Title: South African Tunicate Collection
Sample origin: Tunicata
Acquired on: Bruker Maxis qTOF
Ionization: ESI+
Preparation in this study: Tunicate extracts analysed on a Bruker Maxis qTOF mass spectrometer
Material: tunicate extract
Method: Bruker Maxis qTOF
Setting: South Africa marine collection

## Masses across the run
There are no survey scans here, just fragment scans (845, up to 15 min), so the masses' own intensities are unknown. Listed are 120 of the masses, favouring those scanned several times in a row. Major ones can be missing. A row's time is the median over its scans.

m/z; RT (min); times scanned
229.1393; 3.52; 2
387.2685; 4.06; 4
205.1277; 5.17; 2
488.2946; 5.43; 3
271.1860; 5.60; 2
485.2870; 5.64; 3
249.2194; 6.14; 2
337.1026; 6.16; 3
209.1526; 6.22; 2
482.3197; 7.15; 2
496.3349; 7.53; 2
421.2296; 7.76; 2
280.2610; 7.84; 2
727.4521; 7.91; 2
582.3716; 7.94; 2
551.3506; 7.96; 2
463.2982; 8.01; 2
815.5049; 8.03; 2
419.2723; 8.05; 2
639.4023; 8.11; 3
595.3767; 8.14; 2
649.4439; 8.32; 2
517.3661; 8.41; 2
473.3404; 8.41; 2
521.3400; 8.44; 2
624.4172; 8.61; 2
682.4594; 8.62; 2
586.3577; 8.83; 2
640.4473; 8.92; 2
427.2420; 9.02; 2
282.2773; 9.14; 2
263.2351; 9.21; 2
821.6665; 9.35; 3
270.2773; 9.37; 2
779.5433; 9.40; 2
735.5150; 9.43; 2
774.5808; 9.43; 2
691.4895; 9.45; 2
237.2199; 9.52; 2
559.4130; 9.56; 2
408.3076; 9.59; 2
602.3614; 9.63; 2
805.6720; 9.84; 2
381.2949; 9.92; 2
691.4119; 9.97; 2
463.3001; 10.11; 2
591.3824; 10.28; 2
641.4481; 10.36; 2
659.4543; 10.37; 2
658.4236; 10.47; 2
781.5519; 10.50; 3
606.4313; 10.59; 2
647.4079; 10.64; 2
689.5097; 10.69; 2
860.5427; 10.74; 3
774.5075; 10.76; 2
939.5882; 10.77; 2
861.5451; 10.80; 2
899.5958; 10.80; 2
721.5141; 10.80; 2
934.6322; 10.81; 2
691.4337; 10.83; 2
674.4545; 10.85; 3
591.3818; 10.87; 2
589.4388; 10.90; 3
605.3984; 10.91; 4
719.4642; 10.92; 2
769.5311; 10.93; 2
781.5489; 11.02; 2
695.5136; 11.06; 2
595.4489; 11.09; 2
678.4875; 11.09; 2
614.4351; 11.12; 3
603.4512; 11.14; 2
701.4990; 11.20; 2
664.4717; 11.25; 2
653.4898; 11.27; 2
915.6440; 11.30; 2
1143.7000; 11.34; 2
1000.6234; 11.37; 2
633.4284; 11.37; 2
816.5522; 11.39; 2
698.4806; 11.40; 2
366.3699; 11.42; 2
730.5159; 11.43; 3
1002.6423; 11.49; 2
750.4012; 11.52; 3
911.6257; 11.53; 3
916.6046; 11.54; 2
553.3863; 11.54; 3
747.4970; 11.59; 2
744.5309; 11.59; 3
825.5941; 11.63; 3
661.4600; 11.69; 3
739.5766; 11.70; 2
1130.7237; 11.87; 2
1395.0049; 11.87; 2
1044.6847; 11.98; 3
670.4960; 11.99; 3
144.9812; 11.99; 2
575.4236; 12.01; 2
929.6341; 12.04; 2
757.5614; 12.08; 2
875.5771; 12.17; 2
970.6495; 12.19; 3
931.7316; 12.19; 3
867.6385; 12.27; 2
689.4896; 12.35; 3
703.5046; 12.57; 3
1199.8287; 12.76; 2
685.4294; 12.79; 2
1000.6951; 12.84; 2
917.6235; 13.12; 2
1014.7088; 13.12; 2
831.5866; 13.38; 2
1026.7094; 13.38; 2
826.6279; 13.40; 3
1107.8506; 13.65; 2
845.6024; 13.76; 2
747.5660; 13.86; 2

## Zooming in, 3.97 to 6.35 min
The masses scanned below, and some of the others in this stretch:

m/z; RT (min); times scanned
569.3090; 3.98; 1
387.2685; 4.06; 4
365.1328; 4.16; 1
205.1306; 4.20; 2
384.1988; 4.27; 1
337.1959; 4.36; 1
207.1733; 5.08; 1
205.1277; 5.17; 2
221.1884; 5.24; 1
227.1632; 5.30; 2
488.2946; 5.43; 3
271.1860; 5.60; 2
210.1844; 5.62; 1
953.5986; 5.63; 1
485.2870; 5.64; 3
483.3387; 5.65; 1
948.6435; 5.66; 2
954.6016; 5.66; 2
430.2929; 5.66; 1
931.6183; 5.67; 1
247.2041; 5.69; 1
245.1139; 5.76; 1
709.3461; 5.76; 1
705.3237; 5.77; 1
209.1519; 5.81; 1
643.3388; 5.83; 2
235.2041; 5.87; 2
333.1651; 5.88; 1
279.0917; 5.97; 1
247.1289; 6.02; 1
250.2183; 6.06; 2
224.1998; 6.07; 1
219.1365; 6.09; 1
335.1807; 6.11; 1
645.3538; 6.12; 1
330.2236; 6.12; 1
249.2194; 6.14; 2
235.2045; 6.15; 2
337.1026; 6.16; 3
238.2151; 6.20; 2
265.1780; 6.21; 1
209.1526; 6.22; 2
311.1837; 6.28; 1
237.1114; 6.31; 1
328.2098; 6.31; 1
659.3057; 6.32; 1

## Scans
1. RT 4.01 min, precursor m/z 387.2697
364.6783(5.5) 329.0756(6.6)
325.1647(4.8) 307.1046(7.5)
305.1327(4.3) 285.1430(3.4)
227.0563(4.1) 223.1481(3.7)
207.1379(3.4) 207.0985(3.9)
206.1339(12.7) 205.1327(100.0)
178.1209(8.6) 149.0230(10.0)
Ion formula C20H36N4NaO2+; adduct and structure open. Estimated probability 0.98.
Assigned peaks:
178.1209: C9H17NNaO+

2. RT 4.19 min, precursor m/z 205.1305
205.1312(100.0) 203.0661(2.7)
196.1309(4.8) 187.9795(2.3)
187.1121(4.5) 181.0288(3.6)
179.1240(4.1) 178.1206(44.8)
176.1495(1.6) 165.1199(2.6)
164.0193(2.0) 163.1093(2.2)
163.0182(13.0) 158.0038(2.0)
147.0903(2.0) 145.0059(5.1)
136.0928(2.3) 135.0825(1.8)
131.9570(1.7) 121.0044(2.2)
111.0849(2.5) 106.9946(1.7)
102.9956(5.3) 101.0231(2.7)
Tentative composition C10H18N2NaO+. This scan alone may not settle the call. Estimated probability 0.82.
Assigned peaks:
147.0903: C7H12N2Na+ loss of C3H6O
163.1093: C9H16NaO+ loss of CH2N2
178.1206: C9H17NNaO+ loss of HCN
205.1312: precursor

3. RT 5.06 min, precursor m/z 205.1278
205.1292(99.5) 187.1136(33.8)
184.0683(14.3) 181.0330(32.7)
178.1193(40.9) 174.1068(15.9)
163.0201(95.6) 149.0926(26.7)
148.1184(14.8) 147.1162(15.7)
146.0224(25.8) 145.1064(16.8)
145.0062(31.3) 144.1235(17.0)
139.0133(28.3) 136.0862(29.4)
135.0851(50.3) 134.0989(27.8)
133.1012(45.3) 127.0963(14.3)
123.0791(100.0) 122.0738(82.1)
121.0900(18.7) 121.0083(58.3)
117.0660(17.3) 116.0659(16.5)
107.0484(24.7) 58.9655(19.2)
Precursor loses C2H4O2 to 145.1064. Small ions: 144.1235 C5H14N5+.

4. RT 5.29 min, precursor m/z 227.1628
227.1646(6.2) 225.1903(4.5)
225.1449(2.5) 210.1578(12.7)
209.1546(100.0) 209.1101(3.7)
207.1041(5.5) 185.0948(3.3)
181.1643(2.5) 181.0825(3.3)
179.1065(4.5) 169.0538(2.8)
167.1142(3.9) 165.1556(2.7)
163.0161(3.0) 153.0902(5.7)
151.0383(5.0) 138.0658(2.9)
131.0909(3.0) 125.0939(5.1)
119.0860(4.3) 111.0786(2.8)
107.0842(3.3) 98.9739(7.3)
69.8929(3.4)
Tentative composition C13H23O3+. This scan alone may not settle the call. Estimated probability 0.87.
Assigned peaks:
119.0860: C9H11+
153.0902: C9H13O2+ loss of C4H10O
179.1065: C11H15O2+
209.1546: C13H21O2+ loss of H2O
227.1646: precursor

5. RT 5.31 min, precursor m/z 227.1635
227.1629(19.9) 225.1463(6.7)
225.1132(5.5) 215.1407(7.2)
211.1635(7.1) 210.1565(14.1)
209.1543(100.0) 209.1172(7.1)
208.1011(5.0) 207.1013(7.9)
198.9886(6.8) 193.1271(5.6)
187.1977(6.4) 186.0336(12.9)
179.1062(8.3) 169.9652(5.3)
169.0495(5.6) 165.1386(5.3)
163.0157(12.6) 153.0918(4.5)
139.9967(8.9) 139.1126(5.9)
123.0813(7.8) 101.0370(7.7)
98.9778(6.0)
C13H23O3+; most likely C13H22O3 as [M+H]+. No structure assigned. Estimated probability 0.77.
Assigned peaks:
123.0813: C8H11O+
139.1126: C9H15O+ loss of C4H8O2
153.0918: C9H13O2+ loss of C4H10O
179.1062: C11H15O2+
209.1543: C13H21O2+ loss of H2O
227.1629: precursor

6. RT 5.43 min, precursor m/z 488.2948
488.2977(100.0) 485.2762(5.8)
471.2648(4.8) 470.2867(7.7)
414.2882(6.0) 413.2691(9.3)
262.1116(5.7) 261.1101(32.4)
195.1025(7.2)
C26H43NNaO6+; most likely C26H43NO6 as [M+Na]+. No structure assigned. This scan alone may not settle the call. Estimated probability 0.71.
Assigned peaks:
195.1025: C11H15O3+
261.1101: C13H18NaO4+
414.2882: C22H40NO6+ loss of C4H3Na
470.2867: C26H41NNaO5+ loss of H2O
488.2977: precursor

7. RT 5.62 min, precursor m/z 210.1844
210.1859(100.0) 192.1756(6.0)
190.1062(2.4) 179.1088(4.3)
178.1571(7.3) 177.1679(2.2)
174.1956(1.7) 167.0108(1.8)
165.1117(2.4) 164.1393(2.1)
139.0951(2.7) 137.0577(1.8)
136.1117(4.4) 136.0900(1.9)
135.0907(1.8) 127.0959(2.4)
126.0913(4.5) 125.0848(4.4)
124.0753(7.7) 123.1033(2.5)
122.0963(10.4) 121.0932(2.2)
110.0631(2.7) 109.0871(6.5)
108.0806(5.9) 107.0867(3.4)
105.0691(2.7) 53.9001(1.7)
Tentative composition C13H24NO+.

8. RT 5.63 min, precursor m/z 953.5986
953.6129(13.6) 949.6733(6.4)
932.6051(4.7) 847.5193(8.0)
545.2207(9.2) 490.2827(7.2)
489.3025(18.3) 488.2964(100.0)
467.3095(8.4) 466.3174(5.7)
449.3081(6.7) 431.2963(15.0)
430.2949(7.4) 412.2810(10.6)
Ion formula C52H86N2NaO12+; adduct and structure open. Estimated probability 1.00. Likely class: Steroids and steroid derivatives.
Assigned peaks:
412.2810: C24H39NNaO3+
953.6129: precursor

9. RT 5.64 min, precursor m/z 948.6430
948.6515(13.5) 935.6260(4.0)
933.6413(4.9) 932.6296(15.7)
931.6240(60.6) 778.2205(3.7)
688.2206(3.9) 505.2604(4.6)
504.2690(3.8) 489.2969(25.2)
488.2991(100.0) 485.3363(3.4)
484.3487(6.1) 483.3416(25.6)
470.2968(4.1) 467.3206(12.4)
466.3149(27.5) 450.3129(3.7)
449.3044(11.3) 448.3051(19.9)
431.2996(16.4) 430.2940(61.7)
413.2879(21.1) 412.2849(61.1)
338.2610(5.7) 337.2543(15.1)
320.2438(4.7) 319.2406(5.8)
[2M+NH4]+ of C26H43NO6; probably glycocholic acid, CC(CCC(=O)NCC(=O)O)C1CCC2C3C(O)CC4CC(O)CCC4(C)C3CC(O)C12C or a near isomer. Estimated probability 0.80. Likely class: Steroids and steroid derivatives. This ion alone may not settle the call.
Assigned peaks:
320.2438: C16H34NO5+
337.2543: C24H33O+
338.2610: C22H32N3+
412.2849: C26H38NO3+
470.2968: C21H44NO10+
484.3487: C23H50NO9+
505.2604: C31H37O6+
931.6240: C52H87N2O12+ loss of NH3
948.6515: precursor

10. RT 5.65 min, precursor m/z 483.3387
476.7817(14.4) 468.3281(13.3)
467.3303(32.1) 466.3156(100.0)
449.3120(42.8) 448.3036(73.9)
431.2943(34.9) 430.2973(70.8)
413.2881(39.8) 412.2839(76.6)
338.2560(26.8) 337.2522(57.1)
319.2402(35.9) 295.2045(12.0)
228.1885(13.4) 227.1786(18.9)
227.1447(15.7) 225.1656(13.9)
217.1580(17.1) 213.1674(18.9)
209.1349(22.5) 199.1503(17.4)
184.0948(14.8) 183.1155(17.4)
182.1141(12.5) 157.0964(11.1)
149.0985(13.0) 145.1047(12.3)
Elutes with scan 9, and together they fit one molecule, C26H43NO6, as [2M+NH4]+ there and [M+NH4]+ here. glycocholic acid, CC(CCC(=O)NCC(=O)O)C1CCC2C3C(O)CC4CC(O)CCC4(C)C3CC(O)C12C or a close isomer (C26H43NO6, [M+NH4]+). Estimated probability 0.92.
Structure candidates for C26H43NO6 [M+NH4]+, most likely first:
glycocholic acid, CC(CCC(=O)NCC(=O)O)C1CCC2C3C(O)CC4CC(O)CCC4(C)C3CC(O)C12C: 0.44
CC(CCC(=O)NCC(=O)O)C1CCC2C3(O)CCC4CC(O)CCC4(C)C3CC(O)C12C: 0.07
CC(CCC(=O)NCC(=O)O)C1CCC2C3CC(O)C4CC(O)CCC4(C)C3CC(O)C12C: 0.04
none of these: 0.45
Assigned peaks:
157.0964: C7H13N2O2+
217.1580: C15H21O+
225.1656: C17H21+
227.1447: C16H19O+
227.1786: C17H23+
295.2045: C16H27N2O3+
337.2522: C24H33O+
412.2839: C26H38NO3+
413.2881: C23H41O6+ loss of C3H6N2
430.2973: C26H40NO4+ loss of 2 H2O + NH3
431.2943: C25H39N2O4+
448.3036: C26H42NO5+ loss of H2O + NH3
466.3156: C26H44NO6+ loss of NH3

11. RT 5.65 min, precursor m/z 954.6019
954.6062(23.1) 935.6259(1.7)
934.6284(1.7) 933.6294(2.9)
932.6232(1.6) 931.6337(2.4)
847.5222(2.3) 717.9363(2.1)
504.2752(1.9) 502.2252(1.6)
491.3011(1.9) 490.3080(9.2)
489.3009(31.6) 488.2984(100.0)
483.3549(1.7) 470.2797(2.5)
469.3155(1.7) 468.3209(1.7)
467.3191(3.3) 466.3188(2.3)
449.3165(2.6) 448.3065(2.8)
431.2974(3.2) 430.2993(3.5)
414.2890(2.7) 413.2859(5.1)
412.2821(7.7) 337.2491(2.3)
Tentative composition C52H86N2NaO12+. What was isolated is the M+1 isotope of that ion. Estimated probability 0.88.

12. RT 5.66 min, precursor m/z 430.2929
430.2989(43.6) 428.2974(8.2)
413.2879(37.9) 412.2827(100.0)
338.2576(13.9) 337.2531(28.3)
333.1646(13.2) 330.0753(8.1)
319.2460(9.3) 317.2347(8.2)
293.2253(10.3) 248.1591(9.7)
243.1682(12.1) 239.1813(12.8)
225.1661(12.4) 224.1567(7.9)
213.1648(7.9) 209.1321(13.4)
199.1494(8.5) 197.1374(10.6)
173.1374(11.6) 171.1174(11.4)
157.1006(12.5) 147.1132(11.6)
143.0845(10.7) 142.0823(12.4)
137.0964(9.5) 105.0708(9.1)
Comes out with scan 9, and together they fit one molecule, C26H43NO6, as [2M+NH4]+ there and [M+H-2H2O]+ here. So this ion is probably C26H40NO4+.
Assigned peaks:
105.0708: C8H9+
137.0964: C9H13O+
143.0845: C11H11+
157.1006: C12H13+
171.1174: C13H15+
199.1494: C15H19+
209.1321: C16H17+
213.1648: C16H21+
225.1661: C17H21+
239.1813: C18H23+
293.2253: C22H29+
337.2531: C24H33O+ loss of C2H7NO3
412.2827: C26H38NO3+ loss of H2O

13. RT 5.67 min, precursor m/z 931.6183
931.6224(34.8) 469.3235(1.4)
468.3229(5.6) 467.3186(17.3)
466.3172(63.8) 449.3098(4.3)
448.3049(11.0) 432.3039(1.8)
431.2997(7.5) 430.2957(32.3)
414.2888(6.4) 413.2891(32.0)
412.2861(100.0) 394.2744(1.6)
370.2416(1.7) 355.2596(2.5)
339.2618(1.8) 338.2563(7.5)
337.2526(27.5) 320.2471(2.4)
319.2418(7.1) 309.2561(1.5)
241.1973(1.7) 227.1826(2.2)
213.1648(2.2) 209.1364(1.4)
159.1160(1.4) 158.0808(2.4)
Appears at about the same time as scan 9, and the two masses fit one molecule, C26H43NO6, as [2M+NH4]+ there and [2M+H]+ here. So this ion is probably C52H87N2O12+.
Assigned peaks:
319.2418: C24H31+
337.2526: C24H33O+
412.2861: C26H38NO3+
430.2957: C26H40NO4+
448.3049: C26H42NO5+
466.3172: C26H44NO6+
931.6224: precursor

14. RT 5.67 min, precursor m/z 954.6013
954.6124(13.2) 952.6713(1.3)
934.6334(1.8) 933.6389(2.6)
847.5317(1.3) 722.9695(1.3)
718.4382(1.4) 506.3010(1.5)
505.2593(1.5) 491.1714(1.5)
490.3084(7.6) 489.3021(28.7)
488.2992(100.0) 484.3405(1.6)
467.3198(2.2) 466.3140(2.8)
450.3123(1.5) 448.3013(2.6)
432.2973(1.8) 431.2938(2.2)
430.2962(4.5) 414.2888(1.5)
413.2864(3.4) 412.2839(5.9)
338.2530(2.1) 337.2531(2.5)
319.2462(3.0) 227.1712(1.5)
Tentative composition C52H86N2NaO12+. What was isolated is the M+1 isotope of that ion. Estimated probability 0.63.

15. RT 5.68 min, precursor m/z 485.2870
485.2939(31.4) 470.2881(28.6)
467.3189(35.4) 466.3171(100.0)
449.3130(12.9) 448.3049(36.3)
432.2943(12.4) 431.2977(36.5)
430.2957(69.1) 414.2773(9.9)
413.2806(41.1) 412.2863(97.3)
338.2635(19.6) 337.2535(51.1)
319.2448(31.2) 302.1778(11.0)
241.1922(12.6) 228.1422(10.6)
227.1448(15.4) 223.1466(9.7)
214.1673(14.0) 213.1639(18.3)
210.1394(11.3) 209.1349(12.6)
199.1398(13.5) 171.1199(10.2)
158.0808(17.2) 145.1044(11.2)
Tentative composition C22H46O9P+. The call may need more than this one scan. Some main peaks are unassigned, so the spectrum may be mixed.

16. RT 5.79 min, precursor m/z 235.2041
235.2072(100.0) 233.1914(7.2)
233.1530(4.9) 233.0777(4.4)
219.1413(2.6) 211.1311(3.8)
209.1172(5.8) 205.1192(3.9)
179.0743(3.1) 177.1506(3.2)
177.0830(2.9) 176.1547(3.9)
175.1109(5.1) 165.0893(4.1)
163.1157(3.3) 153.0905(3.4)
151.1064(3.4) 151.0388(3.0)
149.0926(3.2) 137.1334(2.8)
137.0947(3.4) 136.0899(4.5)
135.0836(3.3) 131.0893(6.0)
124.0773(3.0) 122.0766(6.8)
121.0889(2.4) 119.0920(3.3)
Tentative composition C16H27O+. This scan alone may not settle the call.

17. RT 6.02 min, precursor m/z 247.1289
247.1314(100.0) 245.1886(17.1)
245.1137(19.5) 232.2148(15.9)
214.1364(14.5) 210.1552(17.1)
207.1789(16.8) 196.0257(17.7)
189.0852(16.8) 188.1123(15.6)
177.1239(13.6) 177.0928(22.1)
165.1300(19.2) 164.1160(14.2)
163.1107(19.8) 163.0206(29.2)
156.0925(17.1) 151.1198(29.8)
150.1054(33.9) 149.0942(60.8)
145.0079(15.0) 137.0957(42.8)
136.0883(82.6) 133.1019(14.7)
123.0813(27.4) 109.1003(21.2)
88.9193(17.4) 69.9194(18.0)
Tentative composition C10H19N2O5+. The call may need more than this one scan.

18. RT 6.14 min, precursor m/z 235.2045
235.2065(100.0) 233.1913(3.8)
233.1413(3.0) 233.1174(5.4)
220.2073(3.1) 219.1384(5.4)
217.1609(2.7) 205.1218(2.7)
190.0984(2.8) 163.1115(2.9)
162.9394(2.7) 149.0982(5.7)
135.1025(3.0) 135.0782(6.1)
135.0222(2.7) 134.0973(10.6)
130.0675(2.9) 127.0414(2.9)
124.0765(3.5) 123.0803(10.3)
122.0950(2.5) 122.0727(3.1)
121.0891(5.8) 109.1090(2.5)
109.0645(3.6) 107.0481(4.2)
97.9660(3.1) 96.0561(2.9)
Tentative composition C16H27O+. This scan alone may not settle the call.

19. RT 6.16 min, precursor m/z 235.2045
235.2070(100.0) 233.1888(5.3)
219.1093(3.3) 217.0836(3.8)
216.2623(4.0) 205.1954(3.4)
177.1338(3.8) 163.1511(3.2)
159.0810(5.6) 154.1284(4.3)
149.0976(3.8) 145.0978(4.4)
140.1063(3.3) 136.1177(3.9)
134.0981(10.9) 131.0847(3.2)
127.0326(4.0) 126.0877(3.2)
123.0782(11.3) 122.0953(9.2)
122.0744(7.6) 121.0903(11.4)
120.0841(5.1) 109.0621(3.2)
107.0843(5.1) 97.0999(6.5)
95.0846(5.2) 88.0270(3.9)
Tentative composition C16H27O+. This scan alone may not settle the call.

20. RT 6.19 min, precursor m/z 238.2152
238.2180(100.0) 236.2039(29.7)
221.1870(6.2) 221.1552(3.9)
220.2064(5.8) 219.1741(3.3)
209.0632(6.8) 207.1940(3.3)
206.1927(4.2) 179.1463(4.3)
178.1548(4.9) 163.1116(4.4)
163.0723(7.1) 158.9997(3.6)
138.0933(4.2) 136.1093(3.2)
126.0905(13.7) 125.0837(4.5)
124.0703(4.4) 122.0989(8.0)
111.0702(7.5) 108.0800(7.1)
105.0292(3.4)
Tentative composition C15H28NO+. This scan alone may not settle the call.

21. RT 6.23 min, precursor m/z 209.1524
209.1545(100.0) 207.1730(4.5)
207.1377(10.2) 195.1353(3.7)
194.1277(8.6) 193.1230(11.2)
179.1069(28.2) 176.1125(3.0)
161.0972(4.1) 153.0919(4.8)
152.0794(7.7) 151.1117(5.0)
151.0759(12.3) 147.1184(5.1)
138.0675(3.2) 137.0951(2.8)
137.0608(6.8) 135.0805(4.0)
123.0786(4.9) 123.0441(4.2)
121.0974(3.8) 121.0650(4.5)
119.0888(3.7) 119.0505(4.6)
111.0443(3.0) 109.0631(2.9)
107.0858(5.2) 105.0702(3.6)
C13H21O2+; most likely C13H20O2 as [M+H]+. No structure assigned. Estimated probability 0.93.
Assigned peaks:
105.0702: C8H9+
107.0858: C8H11+
111.0443: C6H7O2+ loss of C7H14
121.0650: C8H9O+ loss of C5H12O
123.0441: C7H7O2+ loss of C6H14
135.0805: C9H11O+ loss of C4H10O
137.0608: C8H9O2+ loss of C5H12
137.0951: C9H13O+ loss of C4H8O
147.1184: C11H15+ loss of C2H6O2
151.0759: C9H11O2+ loss of C4H10
151.1117: C10H15O+ loss of C3H6O
153.0919: C9H13O2+ loss of C4H8
161.0972: C11H13O+
179.1069: C11H15O2+ loss of C2H6
193.1230: C12H17O2+ loss of CH4
209.1545: precursor

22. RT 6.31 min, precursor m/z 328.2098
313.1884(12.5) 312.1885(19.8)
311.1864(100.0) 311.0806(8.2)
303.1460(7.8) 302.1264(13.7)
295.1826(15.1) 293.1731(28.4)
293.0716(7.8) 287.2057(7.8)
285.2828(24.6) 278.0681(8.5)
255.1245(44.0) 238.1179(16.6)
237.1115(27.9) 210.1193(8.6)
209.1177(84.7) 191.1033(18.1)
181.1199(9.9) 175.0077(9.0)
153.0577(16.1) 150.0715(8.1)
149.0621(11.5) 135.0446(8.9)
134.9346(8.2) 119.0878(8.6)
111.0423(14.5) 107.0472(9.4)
Precursor loses H2O + NH3 to 293.1731. Tentative formulas, best first: C17H30NO5+, score 0.41.

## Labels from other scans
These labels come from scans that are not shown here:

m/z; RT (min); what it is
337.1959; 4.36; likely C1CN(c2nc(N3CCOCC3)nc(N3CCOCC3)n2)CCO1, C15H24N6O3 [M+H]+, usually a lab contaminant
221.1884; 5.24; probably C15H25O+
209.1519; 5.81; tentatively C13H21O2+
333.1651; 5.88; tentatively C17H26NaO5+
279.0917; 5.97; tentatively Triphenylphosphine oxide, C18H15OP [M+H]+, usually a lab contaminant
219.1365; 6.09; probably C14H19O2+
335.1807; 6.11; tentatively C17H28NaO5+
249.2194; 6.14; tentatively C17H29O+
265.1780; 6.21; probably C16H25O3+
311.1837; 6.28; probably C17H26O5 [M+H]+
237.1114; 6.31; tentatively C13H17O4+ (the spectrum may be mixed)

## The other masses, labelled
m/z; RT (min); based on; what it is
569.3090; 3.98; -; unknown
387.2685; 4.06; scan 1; C20H36N4NaO2+
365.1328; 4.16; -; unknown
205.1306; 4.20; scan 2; tentatively C10H18N2NaO+
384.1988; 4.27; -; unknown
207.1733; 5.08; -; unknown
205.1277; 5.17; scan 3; unknown
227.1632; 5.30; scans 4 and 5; probably C13H22O3 [M+H]+
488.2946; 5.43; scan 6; probably C26H43NO6 [M+Na]+
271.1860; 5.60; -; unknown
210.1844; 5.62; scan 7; tentatively C13H24NO+
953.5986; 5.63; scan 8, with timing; probably [2M+Na]+ of the molecule that gives 483.3387 (glycocholic acid or an isomer)
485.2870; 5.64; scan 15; tentatively C22H46O9P+ (the spectrum may be mixed)
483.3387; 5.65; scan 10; glycocholic acid or an isomer, C26H43NO6 [M+NH4]+
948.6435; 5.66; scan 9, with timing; probably [2M+NH4]+ of the molecule that gives 483.3387 (glycocholic acid or an isomer)
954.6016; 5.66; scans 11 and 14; perhaps an isotope peak of C52H86N2NaO12+
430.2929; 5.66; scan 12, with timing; probably [M+H-2H2O]+ of the molecule that gives 483.3387 (glycocholic acid or an isomer)
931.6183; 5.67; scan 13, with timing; probably [2M+H]+ of the molecule that gives 483.3387 (glycocholic acid or an isomer)
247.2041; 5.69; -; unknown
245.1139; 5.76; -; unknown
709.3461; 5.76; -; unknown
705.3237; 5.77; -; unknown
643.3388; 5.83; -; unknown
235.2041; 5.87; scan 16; tentatively C16H27O+
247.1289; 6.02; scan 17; tentatively C10H19N2O5+
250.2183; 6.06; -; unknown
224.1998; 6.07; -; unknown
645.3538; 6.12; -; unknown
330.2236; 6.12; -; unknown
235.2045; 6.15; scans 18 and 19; tentatively C16H27O+
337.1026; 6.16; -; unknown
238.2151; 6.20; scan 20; tentatively C15H28NO+
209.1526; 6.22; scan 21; probably C13H20O2 [M+H]+
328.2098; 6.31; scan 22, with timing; probably [M+NH4]+ of the molecule that gives 311.1837 (C17H26O5)
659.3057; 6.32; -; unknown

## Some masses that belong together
- At 5.65 min, 5 masses probably come from one molecule, glycocholic acid or an isomer (C26H43NO6): 483.3387 [M+NH4]+, 430.2929 [M+H-2H2O]+, 931.6183 [2M+H]+, 953.5986 [2M+Na]+ and 948.6435 [2M+NH4]+.
- At 6.28 min, 2 masses probably come from one molecule, C17H26O5: 311.1837 [M+H]+ and 328.2098 [M+NH4]+.